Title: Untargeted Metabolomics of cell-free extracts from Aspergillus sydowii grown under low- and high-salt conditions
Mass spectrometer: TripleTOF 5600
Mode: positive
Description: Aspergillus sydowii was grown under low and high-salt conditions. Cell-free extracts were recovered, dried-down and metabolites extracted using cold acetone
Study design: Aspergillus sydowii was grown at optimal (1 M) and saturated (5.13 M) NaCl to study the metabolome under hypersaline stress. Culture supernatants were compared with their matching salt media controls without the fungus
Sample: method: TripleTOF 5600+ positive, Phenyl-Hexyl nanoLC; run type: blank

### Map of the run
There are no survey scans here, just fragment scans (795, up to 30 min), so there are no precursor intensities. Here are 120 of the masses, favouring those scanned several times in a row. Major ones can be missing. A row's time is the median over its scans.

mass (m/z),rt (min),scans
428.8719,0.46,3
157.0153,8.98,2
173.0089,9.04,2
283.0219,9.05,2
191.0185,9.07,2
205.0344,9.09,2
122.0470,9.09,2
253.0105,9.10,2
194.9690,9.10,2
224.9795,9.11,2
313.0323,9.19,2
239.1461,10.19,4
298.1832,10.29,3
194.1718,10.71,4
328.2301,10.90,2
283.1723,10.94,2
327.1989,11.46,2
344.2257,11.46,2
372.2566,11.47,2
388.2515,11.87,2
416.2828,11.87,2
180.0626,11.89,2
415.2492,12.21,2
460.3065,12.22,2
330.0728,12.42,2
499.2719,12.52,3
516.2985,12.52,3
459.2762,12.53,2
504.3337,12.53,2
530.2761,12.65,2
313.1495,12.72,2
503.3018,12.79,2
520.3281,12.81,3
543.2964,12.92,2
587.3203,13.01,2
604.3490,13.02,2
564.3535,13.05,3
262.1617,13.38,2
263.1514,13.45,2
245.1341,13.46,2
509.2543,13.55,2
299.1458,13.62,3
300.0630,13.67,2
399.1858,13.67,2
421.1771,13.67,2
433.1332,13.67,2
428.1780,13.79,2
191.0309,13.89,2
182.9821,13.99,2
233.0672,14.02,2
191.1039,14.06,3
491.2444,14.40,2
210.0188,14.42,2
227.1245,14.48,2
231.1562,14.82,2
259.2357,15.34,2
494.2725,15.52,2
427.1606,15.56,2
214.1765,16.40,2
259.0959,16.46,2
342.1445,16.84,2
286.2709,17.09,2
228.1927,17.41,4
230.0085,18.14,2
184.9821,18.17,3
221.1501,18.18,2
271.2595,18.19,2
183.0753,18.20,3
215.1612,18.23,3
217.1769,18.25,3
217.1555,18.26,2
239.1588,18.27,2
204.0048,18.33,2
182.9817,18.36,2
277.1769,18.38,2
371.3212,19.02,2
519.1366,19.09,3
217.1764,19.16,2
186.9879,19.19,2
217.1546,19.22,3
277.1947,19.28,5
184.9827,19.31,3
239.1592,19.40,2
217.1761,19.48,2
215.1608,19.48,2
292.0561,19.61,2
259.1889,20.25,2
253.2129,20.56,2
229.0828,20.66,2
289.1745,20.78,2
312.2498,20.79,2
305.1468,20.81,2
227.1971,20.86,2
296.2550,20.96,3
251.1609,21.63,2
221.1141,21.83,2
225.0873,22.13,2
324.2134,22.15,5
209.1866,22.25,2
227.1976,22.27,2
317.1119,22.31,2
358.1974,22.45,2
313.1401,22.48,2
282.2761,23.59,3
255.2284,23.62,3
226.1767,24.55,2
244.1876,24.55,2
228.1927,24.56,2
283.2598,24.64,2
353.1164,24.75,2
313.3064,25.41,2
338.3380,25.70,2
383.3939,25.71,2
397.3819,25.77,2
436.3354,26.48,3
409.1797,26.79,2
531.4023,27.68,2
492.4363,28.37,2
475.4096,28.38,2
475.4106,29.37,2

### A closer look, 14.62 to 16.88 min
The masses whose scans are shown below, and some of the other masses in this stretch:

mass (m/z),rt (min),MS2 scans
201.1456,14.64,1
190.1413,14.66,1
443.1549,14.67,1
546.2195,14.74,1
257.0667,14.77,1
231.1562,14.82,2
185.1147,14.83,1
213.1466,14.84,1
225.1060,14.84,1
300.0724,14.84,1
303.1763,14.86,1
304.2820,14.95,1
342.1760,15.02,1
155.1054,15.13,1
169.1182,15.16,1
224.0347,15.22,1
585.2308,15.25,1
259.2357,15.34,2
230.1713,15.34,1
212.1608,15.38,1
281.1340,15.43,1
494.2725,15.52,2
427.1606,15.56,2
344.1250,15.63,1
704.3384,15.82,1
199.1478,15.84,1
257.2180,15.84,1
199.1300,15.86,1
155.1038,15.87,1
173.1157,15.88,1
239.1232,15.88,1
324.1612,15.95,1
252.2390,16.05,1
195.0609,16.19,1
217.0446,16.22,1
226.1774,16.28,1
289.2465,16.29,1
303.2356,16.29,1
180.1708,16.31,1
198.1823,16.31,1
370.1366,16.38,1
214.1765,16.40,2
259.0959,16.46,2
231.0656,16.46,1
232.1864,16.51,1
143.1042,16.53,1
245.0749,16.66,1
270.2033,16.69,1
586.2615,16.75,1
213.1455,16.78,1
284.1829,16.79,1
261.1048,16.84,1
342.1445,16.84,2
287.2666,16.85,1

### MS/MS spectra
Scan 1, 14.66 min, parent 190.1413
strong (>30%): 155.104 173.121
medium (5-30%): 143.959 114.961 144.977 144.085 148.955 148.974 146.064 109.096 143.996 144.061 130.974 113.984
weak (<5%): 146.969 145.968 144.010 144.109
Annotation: Composition C9H20NO3+; not identified further. This scan alone may not settle the call.

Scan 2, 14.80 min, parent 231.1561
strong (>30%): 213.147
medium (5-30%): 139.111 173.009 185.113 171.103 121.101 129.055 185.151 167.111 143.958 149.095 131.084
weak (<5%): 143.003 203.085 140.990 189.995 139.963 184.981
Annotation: Best ion formula, uncertain: C12H23O4+. This ion alone may not settle the call. (p = 0.68).
Peak formulas, by exact mass: 213.147 C12H21O3+ (loss of H2O); 171.103 C9H15O3+ (loss of C3H8O); 149.095 C10H13O+; 139.111 C9H15O+ (loss of C3H8O3); 131.084 C10H11+; 129.055 C6H9O3+; 121.101 C9H13+

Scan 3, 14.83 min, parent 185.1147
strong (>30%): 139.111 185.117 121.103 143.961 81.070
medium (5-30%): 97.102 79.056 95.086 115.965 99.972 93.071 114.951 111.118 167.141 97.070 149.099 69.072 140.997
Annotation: Composition C10H17O3+; not identified further. (p = 1.00).
Peak formulas, by exact mass: 185.117 C10H17O3+ (precursor); 139.111 C9H15O+ (loss of CH2O2); 121.103 C9H13+ (loss of CH2O2 + H2O); 111.118 C8H15+ (loss of C2H2O3); 97.102 C7H13+ (loss of C3H4O3); 95.086 C7H11+ (loss of C3H6O3); 93.071 C7H9+ (loss of C3H8O3); 81.070 C6H9+

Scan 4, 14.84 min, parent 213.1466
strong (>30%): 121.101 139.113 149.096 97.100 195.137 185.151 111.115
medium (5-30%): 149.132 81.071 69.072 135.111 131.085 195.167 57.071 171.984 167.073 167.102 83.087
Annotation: Best ion formula, uncertain: C12H21O3+. (p = 0.88).
Peak formulas, by exact mass: 195.137 C12H19O2+ (loss of H2O); 149.132 C11H17+ (loss of CH2O2 + H2O); 149.096 C10H13O+; 139.113 C9H15O+ (loss of C3H6O2); 131.085 C10H11+; 121.101 C9H13+ (loss of C3H8O3); 97.100 C7H13+; 83.087 C6H11+; 81.071 C6H9+; 57.071 C4H9+

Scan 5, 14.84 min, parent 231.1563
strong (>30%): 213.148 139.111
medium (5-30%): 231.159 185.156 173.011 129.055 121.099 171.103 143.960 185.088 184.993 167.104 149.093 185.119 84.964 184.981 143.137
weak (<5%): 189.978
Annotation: Best ion formula, uncertain: C12H23O4+. This ion alone may not settle the call. (p = 0.71).
Peak formulas, by exact mass: 231.159 C12H23O4+ (precursor); 213.148 C12H21O3+ (loss of H2O); 185.156 C11H21O2+ (loss of CH2O2); 185.119 C10H17O3+ (loss of C2H6O); 171.103 C9H15O3+ (loss of C3H8O); 139.111 C9H15O+ (loss of C3H8O3); 129.055 C6H9O3+

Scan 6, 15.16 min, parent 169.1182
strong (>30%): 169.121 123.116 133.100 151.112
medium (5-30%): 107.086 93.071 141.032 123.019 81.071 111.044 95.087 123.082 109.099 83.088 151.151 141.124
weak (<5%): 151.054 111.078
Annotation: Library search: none. Formula: undetermined.

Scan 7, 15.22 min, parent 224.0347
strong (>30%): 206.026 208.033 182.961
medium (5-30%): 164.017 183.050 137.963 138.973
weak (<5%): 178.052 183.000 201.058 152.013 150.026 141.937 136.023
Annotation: C10H10NO3S+; most likely C10H9NO3S as [M+H]+. No structure assigned. (p = 0.99).
Peak formulas, by exact mass: 206.026 C10H8NO2S+ (loss of H2O); 164.017 C8H6NOS+ (loss of C2H4O2)
Ranked candidates for C10H9NO3S [M+H]+: O=C(O)CCn1c(=O)sc2ccccc21 (0.45); 2-(3-oxo-4H-1,4-benzothiazin-2-yl)acetic acid, O=C(O)CC1Sc2ccccc2NC1=O (0.17); 3-(2-Thioxo-benzooxazol-3-yl)-propionic acid, O=C(O)CCn1c(=S)oc2ccccc21 (0.05); 3-(3-oxo-2,1-benzothiazol-1-yl)propanoic acid, O=C(O)CCn1sc(=O)c2ccccc21 (0.03); not listed (0.30)

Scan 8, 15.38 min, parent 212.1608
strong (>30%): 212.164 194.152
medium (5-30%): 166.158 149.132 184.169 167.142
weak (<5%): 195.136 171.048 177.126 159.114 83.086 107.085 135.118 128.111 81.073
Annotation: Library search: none. Candidate ion formulas, none certain: C10H23NNaO2+, score 0.10. Precursor loses H2O to 194.152, CH3NO to 167.142.

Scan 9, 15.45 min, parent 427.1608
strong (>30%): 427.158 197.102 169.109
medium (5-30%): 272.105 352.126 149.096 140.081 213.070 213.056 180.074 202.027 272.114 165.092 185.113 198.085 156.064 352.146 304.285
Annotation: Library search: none. Candidate ion formulas, none certain: C21H23N4O6+, score 0.16.

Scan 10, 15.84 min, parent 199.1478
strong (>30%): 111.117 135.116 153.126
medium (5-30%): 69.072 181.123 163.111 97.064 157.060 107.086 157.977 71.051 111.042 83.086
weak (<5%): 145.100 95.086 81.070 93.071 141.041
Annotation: Best ion formula, uncertain: C15H19+. (p = 0.57).
Peak formulas, by exact mass: 145.100 C11H13+ (loss of C4H6); 135.116 C10H15+ (loss of C5H4); 111.117 C8H15+ (loss of C7H4); 107.086 C8H11+ (loss of C7H8); 95.086 C7H11+; 93.071 C7H9+; 83.086 C6H11+; 81.070 C6H9+; 69.072 C5H9+

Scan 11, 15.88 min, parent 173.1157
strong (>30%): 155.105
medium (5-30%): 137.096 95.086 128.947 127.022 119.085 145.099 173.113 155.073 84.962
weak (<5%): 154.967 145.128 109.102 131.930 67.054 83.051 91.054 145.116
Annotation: C9H17O3+; most likely C9H16O3 as [M+H]+. No structure assigned. (p = 0.94).
Peak formulas, by exact mass: 155.105 C9H15O2+ (loss of H2O); 137.096 C9H13O+ (loss of 2 H2O); 119.085 C9H11+ (loss of 3 H2O); 95.086 C7H11+ (loss of C2H6O3)
Ranked candidates for C9H16O3 [M+H]+: Hexacyclonate, O=C(O)CC1(CO)CCCCC1 (0.12); 6-(2-hydroxybutyl)oxan-2-one, CCC(O)CC1CCCC(=O)O1 (0.09); FA 9:1+1O, O=CCCCCCCCC(=O)O (0.08); 8-oxo-nonanoic acid, CC(=O)CCCCCCC(=O)O (0.07); not listed (0.64)

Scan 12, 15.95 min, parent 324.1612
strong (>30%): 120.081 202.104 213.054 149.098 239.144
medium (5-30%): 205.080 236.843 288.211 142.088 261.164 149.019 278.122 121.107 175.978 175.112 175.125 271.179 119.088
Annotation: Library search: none. Formula: undetermined. Precursor loses C2H6O to 278.122.

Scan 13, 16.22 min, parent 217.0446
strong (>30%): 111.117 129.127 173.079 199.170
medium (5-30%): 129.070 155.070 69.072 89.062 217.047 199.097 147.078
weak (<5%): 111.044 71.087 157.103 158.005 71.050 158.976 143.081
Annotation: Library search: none. Formula: undetermined.

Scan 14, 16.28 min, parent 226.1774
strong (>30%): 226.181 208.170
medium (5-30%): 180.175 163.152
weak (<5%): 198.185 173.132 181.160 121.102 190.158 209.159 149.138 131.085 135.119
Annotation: Composition C13H24NO2+; not identified further. (p = 0.99).
Peak formulas, by exact mass: 226.181 C13H24NO2+ (precursor); 208.170 C13H22NO+ (loss of H2O); 198.185 C12H24NO+ (loss of CO); 181.160 C12H21O+ (loss of CH3NO); 180.175 C12H22N+ (loss of CH2O2); 173.132 C13H17+ (loss of 2 H2O + NH3); 121.102 C9H13+

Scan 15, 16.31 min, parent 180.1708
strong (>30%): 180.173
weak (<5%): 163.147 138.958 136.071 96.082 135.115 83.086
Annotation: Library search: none. Formula: undetermined. Precursor loses C2H7N to 135.115.

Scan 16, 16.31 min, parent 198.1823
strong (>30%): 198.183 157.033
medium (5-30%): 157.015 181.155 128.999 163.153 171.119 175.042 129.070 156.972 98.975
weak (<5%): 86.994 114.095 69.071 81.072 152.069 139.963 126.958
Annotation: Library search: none. Formula: undetermined. Precursor loses NH3 to 181.155.

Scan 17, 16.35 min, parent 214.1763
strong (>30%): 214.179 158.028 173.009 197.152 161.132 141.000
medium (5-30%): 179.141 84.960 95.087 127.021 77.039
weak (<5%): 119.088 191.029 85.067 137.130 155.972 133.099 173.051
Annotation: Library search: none. Formula: undetermined. Precursor loses NH3 to 197.152, H2O + NH3 to 179.141.

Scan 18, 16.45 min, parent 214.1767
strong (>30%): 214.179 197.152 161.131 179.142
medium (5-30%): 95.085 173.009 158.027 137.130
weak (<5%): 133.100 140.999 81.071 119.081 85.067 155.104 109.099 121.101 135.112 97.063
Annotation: Composition C12H24NO2+; not identified further. (p = 0.92).
Peak formulas, by exact mass: 214.179 C12H24NO2+ (precursor); 197.152 C12H21O2+ (loss of NH3); 179.142 C12H19O+ (loss of H2O + NH3); 161.131 C12H17+ (loss of 2 H2O + NH3); 133.100 C10H13+; 121.101 C9H13+; 95.085 C7H11+; 85.067 C5H9O+; 81.071 C6H9+

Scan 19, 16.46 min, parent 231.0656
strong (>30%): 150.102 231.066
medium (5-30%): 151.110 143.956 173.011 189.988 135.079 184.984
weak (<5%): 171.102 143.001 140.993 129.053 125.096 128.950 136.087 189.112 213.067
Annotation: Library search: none. Candidate ion formulas, none certain: C10H15O4S+, score 0.08. Precursor loses SO3 to 151.110.

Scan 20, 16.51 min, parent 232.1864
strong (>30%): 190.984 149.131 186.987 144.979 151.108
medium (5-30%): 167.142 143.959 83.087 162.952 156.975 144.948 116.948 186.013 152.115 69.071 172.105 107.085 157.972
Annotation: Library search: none. Formula: undetermined. Fragments with one fitting formula: 83.087 C6H11+, 69.071 C5H9+.

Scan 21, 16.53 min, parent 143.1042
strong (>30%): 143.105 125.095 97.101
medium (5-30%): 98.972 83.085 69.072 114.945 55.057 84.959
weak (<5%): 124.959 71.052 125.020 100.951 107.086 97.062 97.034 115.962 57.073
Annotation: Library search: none. Formula: undetermined. Precursor loses H2O to 125.095. Fragments with one fitting formula: 83.085 C6H11+.

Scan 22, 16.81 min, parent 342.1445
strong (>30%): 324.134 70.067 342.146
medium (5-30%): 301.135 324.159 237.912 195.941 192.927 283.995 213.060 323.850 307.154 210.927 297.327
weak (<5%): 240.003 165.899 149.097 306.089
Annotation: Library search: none. Candidate ion formulas, none certain: C18H20N3O4+, score 0.57. Top candidate: [M+H]+ of C18H19N3O4. If C18H20N3O4+: peaks explained: 324.134 C18H18N3O3+, 70.067 C4H8N+. Precursor loses H2O to 324.134.

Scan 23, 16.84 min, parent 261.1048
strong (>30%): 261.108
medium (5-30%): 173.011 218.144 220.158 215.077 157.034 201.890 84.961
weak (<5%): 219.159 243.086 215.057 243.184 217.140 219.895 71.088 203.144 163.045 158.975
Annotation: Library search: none. Formula: undetermined. Fragments with one fitting formula: 71.088 C5H11+.

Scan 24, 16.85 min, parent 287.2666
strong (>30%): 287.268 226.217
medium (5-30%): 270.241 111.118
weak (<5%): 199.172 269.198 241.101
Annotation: C16H35N2O2+; most likely C16H34N2O2 as [M+H]+. No structure assigned. (p = 0.96).
Peak formulas, by exact mass: 287.268 C16H35N2O2+ (precursor); 270.241 C16H32NO2+ (loss of NH3); 226.217 C14H28NO+ (loss of C2H7NO); 111.118 C8H15+
Ranked candidates for C16H34N2O2 [M+H]+: N-[2-(2-hydroxyethylamino)ethyl]dodecanamide, CCCCCCCCCCCC(=O)NCCNCCO (0.47); N-(2-aminoethyl)-N-(2-hydroxyethyl)dodecanamide, CCCCCCCCCCCC(=O)N(CCN)CCO (0.05); not listed (0.48)

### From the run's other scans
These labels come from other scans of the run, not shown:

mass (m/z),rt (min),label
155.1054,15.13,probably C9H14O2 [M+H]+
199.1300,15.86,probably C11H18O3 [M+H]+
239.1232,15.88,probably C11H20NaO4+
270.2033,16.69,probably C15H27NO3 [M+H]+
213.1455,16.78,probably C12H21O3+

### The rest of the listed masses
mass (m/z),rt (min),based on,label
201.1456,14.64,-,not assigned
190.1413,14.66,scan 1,probably C9H20NO3+
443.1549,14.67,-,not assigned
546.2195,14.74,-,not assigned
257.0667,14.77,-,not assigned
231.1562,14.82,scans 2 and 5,tentatively C12H23O4+
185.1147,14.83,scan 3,C10H17O3+
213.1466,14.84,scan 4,tentatively C12H21O3+
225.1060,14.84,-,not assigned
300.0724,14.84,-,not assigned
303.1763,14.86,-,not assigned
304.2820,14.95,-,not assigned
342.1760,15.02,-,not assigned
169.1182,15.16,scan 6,not assigned
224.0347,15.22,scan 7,probably C10H9NO3S [M+H]+
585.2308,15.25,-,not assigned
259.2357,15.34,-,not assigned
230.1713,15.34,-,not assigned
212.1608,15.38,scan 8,not assigned
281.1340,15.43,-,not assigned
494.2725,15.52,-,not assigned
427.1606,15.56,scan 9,not assigned
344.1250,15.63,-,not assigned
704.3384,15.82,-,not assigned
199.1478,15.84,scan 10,tentatively C15H19+
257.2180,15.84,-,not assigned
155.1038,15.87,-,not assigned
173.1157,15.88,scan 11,probably C9H16O3 [M+H]+
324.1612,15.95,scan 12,not assigned
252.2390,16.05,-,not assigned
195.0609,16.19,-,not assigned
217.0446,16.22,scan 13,not assigned
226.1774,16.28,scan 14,C13H24NO2+
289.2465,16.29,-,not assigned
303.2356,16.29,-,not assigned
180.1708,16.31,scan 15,not assigned
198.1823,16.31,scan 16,not assigned
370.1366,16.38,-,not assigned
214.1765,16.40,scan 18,C12H24NO2+
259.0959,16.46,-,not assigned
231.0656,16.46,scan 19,not assigned
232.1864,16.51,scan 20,not assigned
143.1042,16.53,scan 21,not assigned
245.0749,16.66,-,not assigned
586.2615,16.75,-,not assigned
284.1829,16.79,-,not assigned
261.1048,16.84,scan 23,not assigned
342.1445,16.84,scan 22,not assigned
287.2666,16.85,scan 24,probably C16H34N2O2 [M+H]+